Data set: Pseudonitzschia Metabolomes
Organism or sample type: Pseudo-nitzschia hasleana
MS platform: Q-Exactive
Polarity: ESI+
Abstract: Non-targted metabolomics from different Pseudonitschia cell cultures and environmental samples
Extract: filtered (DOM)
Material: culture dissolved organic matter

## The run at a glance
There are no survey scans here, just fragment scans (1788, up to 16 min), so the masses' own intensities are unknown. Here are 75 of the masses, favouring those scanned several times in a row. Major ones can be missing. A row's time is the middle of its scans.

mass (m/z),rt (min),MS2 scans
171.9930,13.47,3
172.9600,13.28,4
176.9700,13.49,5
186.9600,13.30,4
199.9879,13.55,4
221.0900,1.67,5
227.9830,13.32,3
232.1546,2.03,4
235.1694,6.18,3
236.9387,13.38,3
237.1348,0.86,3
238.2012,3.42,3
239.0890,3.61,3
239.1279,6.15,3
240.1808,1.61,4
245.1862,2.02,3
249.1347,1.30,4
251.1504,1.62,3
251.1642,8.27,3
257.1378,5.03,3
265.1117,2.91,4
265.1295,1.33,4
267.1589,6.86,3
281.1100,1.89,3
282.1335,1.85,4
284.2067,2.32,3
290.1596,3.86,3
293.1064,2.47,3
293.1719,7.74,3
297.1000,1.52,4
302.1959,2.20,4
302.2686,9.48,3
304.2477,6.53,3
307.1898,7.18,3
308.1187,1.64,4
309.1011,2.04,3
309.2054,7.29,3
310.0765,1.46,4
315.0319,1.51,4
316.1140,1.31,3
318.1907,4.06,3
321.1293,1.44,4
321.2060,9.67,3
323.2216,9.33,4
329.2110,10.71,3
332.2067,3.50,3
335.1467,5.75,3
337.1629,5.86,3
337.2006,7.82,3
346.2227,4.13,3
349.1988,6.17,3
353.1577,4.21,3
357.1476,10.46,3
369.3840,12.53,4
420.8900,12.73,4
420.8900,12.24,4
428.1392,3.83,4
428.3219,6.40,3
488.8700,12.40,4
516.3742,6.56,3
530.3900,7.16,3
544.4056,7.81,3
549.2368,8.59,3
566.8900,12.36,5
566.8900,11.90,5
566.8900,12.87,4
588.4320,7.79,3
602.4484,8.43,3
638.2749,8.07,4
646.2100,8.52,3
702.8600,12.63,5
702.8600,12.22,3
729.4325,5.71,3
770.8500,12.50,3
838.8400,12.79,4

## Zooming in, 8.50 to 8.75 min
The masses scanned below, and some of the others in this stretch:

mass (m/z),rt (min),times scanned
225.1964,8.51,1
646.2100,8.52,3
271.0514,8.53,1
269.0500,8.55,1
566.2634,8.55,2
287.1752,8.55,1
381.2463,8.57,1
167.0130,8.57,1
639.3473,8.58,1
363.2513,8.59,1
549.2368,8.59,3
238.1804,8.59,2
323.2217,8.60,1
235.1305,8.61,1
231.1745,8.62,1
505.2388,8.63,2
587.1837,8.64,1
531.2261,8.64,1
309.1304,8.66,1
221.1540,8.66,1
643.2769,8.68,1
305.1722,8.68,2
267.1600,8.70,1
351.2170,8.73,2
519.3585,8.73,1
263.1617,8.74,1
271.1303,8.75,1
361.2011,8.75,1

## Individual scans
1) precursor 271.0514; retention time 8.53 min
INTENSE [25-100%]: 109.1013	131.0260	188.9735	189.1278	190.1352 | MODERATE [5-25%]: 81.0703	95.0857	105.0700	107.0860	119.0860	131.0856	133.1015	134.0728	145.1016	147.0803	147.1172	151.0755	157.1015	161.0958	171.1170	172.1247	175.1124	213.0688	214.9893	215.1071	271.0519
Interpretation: Mass differences fit C4H8 to 214.9893. Small ions: 105.0700 C8H9+. Formula: undetermined. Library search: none.

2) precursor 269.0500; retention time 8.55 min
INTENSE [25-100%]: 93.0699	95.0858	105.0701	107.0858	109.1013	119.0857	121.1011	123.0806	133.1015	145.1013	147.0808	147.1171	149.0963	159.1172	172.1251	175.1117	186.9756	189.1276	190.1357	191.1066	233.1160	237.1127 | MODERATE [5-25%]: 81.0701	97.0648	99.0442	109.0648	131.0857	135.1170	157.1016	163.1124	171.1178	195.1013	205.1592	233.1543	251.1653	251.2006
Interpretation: Small ions: 149.0963 C10H13O+, 133.1015 C10H13+, 119.0857 C9H11+, 107.0858 C8H11+, 105.0701 C8H9+, 95.0858 C7H11+, 81.0701 C6H9+. Formula: undetermined. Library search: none.

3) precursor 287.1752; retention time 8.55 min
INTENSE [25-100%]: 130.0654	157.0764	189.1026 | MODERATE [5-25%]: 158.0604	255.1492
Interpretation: Formula C17H22N2O2 ([M+H]+), rings plus double bonds: 8. No structure assigned.
Assigned peaks: 255.1492: C16H19N2O+ (CH4O lost); 189.1026: C11H13N2O+ (C6H10O lost); 158.0604: C10H8NO+; 157.0764: C10H9N2+; 130.0654: C9H8N+

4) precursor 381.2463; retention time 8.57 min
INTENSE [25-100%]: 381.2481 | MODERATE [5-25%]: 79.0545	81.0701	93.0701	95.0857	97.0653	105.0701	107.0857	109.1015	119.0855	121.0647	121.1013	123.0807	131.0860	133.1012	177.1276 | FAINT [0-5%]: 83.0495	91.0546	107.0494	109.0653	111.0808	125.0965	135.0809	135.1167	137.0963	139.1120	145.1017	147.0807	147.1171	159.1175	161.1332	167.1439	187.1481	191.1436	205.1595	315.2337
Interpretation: Ranked ion formulas (unconfirmed): C22H37O3S+, score 0.51. If C22H37O3S+: assigned product ions: 205.1595 C14H21O+, 191.1436 C13H19O+, 187.1481 C14H19+, 177.1276 C12H17O+, 167.1439 C11H19O+, 161.1332 C12H17+, 159.1175 C12H15+, 147.1171 C11H15+, 147.0807 C10H11O+, 145.1017 C11H13+, 139.1120 C9H15O+, 137.0963 C9H13O+, 135.1167 C10H15+, 135.0809 C9H11O+, 133.1012 C10H13+, 131.0860 C10H11+, 125.0965 C8H13O+, 123.0807 C8H11O+, 121.1013 C9H13+, 121.0647 C8H9O+, 119.0855 C9H11+, 111.0808 C7H11O+, 109.1015 C8H13+, 109.0653 C7H9O+, 107.0857 C8H11+, 107.0494 C7H7O+, 105.0701 C8H9+, 97.0653 C6H9O+, 95.0857 C7H11+, 93.0701 C7H9+, 91.0546 C7H7+, 83.0495 C5H7O+, 81.0701 C6H9+, 79.0545 C6H7+. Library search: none.

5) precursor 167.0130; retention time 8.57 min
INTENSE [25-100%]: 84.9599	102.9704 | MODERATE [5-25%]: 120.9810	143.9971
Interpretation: Likely inorganic or metal-containing ion.

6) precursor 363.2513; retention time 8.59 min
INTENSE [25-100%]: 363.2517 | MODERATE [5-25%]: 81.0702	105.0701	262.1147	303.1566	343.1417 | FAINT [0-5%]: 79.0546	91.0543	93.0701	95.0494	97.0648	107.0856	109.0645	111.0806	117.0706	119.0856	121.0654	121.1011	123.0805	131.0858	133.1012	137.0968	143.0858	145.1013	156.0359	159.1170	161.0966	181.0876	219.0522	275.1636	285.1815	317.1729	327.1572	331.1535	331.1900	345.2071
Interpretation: Small ions: 159.1170 C12H15+, 145.1013 C11H13+, 143.0858 C11H11+, 137.0968 C9H13O+, 133.1012 C10H13+, 131.0858 C10H11+, 123.0805 C8H11O+, 121.1011 C9H13+, 121.0654 C8H9O+, 119.0856 C9H11+, 117.0706 C9H9+, 111.0806 C7H11O+, 107.0856 C8H11+, 105.0701 C8H9+, 97.0648 C6H9O+, 95.0494 C6H7O+, 93.0701 C7H9+, 91.0543 C7H7+, 81.0702 C6H9+, 79.0546 C6H7+. Formula: undetermined. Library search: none.

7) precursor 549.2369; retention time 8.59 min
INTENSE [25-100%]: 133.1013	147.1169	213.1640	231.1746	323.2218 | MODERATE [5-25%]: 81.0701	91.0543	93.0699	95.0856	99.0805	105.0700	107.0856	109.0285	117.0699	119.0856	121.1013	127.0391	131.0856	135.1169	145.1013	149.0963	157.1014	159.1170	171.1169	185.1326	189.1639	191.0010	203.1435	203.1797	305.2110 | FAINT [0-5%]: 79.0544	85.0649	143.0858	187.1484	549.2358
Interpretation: A weak lead: SQMG 16:4, C25H40O11S, [M+H]+.
Assigned peaks: 549.2358: C25H41O11S+ (precursor); 323.2218: C19H31O4+; 305.2110: C19H29O3+; 231.1746: C16H23O+; 213.1640: C16H21+; 203.1797: C15H23+; 203.1435: C14H19O+; 191.0010: C6H7O5S+; 189.1639: C14H21+; 187.1484: C14H19+; 185.1326: C14H17+; 171.1169: C13H15+; 159.1170: C12H15+; 157.1014: C12H13+; 149.0963: C10H13O+; 147.1169: C11H15+; 145.1013: C11H13+; 143.0858: C11H11+; 135.1169: C10H15+; 133.1013: C10H13+; 131.0856: C10H11+; 127.0391: C6H7O3+; 121.1013: C9H13+; 119.0856: C9H11+; 117.0699: C9H9+; 109.0285: C6H5O2+; 107.0856: C8H11+; 105.0700: C8H9+; 99.0805: C6H11O+; 95.0856: C7H11+; 93.0699: C7H9+; 91.0543: C7H7+; 85.0649: C5H9O+; 81.0701: C6H9+; 79.0544: C6H7+

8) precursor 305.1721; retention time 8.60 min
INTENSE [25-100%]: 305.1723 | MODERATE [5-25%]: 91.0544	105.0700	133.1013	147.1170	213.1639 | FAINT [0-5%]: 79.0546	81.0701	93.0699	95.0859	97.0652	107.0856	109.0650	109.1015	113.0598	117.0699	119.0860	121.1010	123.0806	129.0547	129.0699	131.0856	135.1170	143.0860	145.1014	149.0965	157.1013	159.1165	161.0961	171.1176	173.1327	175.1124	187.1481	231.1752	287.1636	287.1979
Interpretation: Ion formula probably C16H26NaO4+.
Assigned peaks: 305.1723: C16H26NaO4+ (precursor); 231.1752: C16H23O+; 213.1639: C16H21+; 187.1481: C14H19+; 175.1124: C12H15O+; 173.1327: C13H17+; 171.1176: C13H15+; 161.0961: C11H13O+; 159.1165: C12H15+; 157.1013: C12H13+; 149.0965: C10H13O+; 147.1170: C11H15+; 145.1014: C11H13+; 143.0860: C11H11+; 135.1170: C10H15+; 133.1013: C10H13+; 131.0856: C10H11+; 129.0699: C10H9+; 129.0547: C6H9O3+; 123.0806: C8H11O+; 121.1010: C9H13+; 119.0860: C9H11+; 117.0699: C9H9+; 113.0598: C6H9O2+; 109.1015: C8H13+; 109.0650: C7H9O+; 107.0856: C8H11+; 105.0700: C8H9+; 97.0652: C6H9O+; 95.0859: C7H11+; 93.0699: C7H9+; 91.0544: C7H7+; 81.0701: C6H9+; 79.0546: C6H7+

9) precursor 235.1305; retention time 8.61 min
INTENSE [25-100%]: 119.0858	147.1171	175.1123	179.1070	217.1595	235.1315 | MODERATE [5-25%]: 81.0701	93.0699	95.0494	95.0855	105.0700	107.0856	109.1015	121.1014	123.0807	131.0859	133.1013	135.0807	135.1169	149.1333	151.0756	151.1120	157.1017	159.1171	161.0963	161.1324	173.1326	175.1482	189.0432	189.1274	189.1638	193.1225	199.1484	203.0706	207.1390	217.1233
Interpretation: Ion formula probably C12H20NaO3+.
Assigned peaks: 235.1315: C12H20NaO3+ (precursor); 193.1225: C12H17O2+; 179.1070: C11H15O2+; 175.1123: C12H15O+; 161.1324: C12H17+; 161.0963: C11H13O+; 159.1171: C12H15+; 157.1017: C12H13+; 151.1120: C10H15O+ (C2H5NaO2 lost); 151.0756: C9H11O2+; 149.1333: C11H17+ (CH3NaO3 lost); 147.1171: C11H15+; 135.1169: C10H15+; 135.0807: C9H11O+; 133.1013: C10H13+; 131.0859: C10H11+; 123.0807: C8H11O+; 121.1014: C9H13+; 119.0858: C9H11+; 109.1015: C8H13+; 107.0856: C8H11+; 105.0700: C8H9+; 95.0855: C7H11+; 95.0494: C6H7O+; 93.0699: C7H9+; 81.0701: C6H9+

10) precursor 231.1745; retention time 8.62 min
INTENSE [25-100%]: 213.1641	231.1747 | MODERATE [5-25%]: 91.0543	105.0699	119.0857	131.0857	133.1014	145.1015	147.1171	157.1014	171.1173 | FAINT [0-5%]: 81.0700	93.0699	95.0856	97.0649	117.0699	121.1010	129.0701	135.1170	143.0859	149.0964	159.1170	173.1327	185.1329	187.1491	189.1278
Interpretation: Ion formula C16H23O+; adduct and structure open.
Assigned peaks: 231.1747: C16H23O+ (precursor); 213.1641: C16H21+ (H2O lost); 189.1278: C13H17O+ (C3H6 lost); 187.1491: C14H19+ (C2H4O lost); 185.1329: C14H17+ (C2H6O lost); 173.1327: C13H17+ (C3H6O lost); 171.1173: C13H15+ (C3H8O lost); 159.1170: C12H15+ (C4H8O lost); 157.1014: C12H13+ (C4H10O lost); 149.0964: C10H13O+ (C6H10 lost); 147.1171: C11H15+ (C5H8O lost); 145.1015: C11H13+ (C5H10O lost); 143.0859: C11H11+ (C5H12O lost); 135.1170: C10H15+ (C6H8O lost); 133.1014: C10H13+ (C6H10O lost); 131.0857: C10H11+; 129.0701: C10H9+; 121.1010: C9H13+; 119.0857: C9H11+; 117.0699: C9H9+; 105.0699: C8H9+; 97.0649: C6H9O+; 95.0856: C7H11+; 93.0699: C7H9+; 91.0543: C7H7+; 81.0700: C6H9+

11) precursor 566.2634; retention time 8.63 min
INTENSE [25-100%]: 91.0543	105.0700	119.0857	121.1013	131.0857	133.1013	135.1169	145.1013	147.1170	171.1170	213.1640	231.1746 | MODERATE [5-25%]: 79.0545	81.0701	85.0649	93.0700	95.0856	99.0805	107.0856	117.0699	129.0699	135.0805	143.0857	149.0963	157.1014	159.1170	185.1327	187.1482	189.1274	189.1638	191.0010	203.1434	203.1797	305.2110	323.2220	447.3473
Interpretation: Appears at about the same time as scan 7, and together they fit one molecule, C25H40O11S, as [M+H]+ there and [M+NH4]+ here. A weak lead: SQMG 16:4, C25H40O11S, [M+NH4]+.
Assigned peaks: 323.2220: C19H31O4+; 305.2110: C19H29O3+; 231.1746: C16H23O+; 213.1640: C16H21+; 203.1797: C15H23+; 203.1434: C14H19O+; 191.0010: C6H7O5S+; 189.1638: C14H21+; 189.1274: C13H17O+; 187.1482: C14H19+; 185.1327: C14H17+; 171.1170: C13H15+; 159.1170: C12H15+; 157.1014: C12H13+; 149.0963: C10H13O+; 147.1170: C11H15+; 145.1013: C11H13+; 143.0857: C11H11+; 135.1169: C10H15+; 135.0805: C9H11O+; 133.1013: C10H13+; 131.0857: C10H11+; 129.0699: C10H9+; 121.1013: C9H13+; 119.0857: C9H11+; 117.0699: C9H9+; 107.0856: C8H11+; 105.0700: C8H9+; 99.0805: C6H11O+; 95.0856: C7H11+; 93.0700: C7H9+; 91.0543: C7H7+; 85.0649: C5H9O+; 81.0701: C6H9+; 79.0545: C6H7+

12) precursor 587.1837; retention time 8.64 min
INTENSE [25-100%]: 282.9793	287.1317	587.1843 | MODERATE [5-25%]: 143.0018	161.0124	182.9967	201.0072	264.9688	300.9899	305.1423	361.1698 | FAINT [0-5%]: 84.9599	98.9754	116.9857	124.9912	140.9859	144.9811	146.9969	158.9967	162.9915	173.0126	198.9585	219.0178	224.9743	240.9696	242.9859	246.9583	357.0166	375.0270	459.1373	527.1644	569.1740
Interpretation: Mass differences fit H2O to 569.1740. Ranked ion formulas (unconfirmed): C24H35N4O9S2+, score 0.11. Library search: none.

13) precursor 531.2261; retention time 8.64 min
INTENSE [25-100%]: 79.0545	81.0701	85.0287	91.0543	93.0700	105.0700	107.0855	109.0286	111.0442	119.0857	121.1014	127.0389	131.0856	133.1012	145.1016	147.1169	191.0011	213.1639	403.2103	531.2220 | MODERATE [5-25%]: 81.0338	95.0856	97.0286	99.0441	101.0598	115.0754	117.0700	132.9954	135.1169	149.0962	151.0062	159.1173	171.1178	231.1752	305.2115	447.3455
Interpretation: Comes out with scan 7, and together they fit one molecule, C25H40O11S, as [M+H]+ there and [M+H-H2O]+ here. Going by this scan only: Ranked ion formulas (unconfirmed): C25H39O10S+, score 0.64. If C25H39O10S+: fragments: 403.2103 C23H31O6+, 305.2115 C19H29O3+, 231.1752 C16H23O+, 213.1639 C16H21+, 191.0011 C6H7O5S+, 171.1178 C13H15+, 159.1173 C12H15+, 151.0062 C4H7O4S+, 149.0962 C10H13O+, 147.1169 C11H15+, 145.1016 C11H13+, 135.1169 C10H15+, 133.1012 C10H13+, 132.9954 C4H5O3S+, 131.0856 C10H11+, 127.0389 C6H7O3+, 121.1014 C9H13+, 119.0857 C9H11+, 117.0700 C9H9+, 115.0754 C6H11O2+, 111.0442 C6H7O2+, 109.0286 C6H5O2+, 107.0855 C8H11+, 105.0700 C8H9+, 101.0598 C5H9O2+, 99.0441 C5H7O2+, 97.0286 C5H5O2+, 95.0856 C7H11+, 93.0700 C7H9+, 91.0543 C7H7+, 85.0287 C4H5O2+, 81.0701 C6H9+, 81.0338 C5H5O+, 79.0545 C6H7+. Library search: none.

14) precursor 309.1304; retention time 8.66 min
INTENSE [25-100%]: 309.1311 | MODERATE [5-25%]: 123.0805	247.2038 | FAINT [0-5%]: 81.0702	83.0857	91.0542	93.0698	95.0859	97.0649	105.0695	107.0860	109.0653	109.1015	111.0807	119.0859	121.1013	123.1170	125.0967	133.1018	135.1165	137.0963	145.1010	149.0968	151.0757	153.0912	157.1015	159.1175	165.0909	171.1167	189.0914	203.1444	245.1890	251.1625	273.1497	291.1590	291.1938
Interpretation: Small ions: 171.1167 C13H15+, 159.1175 C12H15+, 157.1015 C12H13+, 149.0968 C10H13O+, 145.1010 C11H13+, 137.0963 C9H13O+, 135.1165 C10H15+, 133.1018 C10H13+, 125.0967 C8H13O+, 123.1170 C9H15+, 123.0805 C8H11O+, 121.1013 C9H13+, 119.0859 C9H11+, 111.0807 C7H11O+, 109.1015 C8H13+, 109.0653 C7H9O+, 107.0860 C8H11+, 105.0695 C8H9+, 97.0649 C6H9O+, 95.0859 C7H11+, 93.0698 C7H9+, 91.0542 C7H7+, 83.0857 C6H11+, 81.0702 C6H9+. Possible markers: 91.0542 (benzyl or tropylium). Formula: undetermined. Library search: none.

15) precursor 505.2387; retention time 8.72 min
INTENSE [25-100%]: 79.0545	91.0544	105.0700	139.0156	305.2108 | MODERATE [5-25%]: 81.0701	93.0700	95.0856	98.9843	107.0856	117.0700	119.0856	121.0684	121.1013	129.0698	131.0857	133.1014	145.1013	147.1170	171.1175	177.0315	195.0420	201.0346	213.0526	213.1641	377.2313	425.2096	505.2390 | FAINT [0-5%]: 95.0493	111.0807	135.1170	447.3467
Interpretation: Small ions: 171.1175 C13H15+, 147.1170 C11H15+, 145.1013 C11H13+, 133.1014 C10H13+, 131.0857 C10H11+, 129.0698 C10H9+, 121.1013 C9H13+, 119.0856 C9H11+, 117.0700 C9H9+, 107.0856 C8H11+, 105.0700 C8H9+, 95.0856 C7H11+, 93.0700 C7H9+, 91.0544 C7H7+, 81.0701 C6H9+, 79.0545 C6H7+. Possible markers: 91.0544 (benzyl or tropylium). Formula: undetermined. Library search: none.

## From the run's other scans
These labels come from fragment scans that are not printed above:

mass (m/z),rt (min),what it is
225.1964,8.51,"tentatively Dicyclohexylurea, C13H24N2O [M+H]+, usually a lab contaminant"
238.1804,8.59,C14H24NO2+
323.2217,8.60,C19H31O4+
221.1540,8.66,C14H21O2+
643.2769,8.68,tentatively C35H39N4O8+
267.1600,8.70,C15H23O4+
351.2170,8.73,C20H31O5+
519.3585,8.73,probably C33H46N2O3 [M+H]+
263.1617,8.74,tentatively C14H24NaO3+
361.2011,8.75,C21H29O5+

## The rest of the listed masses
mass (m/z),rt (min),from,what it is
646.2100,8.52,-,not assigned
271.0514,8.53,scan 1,not assigned
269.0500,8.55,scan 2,not assigned
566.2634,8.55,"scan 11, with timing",probably [M+NH4]+ of the molecule that gives 549.2368 (tentatively SQMG 16:4)
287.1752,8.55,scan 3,probably C17H22N2O2 [M+H]+
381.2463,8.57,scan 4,not assigned
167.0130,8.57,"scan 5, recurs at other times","probably an inorganic or metal-containing ion (perhaps background, or a peak's tail)"
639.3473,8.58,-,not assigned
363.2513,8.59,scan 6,not assigned
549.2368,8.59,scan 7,"tentatively SQMG 16:4, C25H40O11S [M+H]+"
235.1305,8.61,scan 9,tentatively C12H20NaO3+
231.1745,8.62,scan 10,C16H23O+
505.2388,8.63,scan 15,not assigned
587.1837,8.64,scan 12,not assigned
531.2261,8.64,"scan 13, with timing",probably [M+H-H2O]+ of the molecule that gives 549.2368 (tentatively SQMG 16:4)
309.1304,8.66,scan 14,not assigned
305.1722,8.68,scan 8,tentatively C16H26NaO4+
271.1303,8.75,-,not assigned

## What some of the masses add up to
- At 8.59 min, 3 masses probably come from one molecule, tentatively SQMG 16:4 (C25H40O11S): 549.2368 [M+H]+, 566.2634 [M+NH4]+ and 531.2261 [M+H-H2O]+.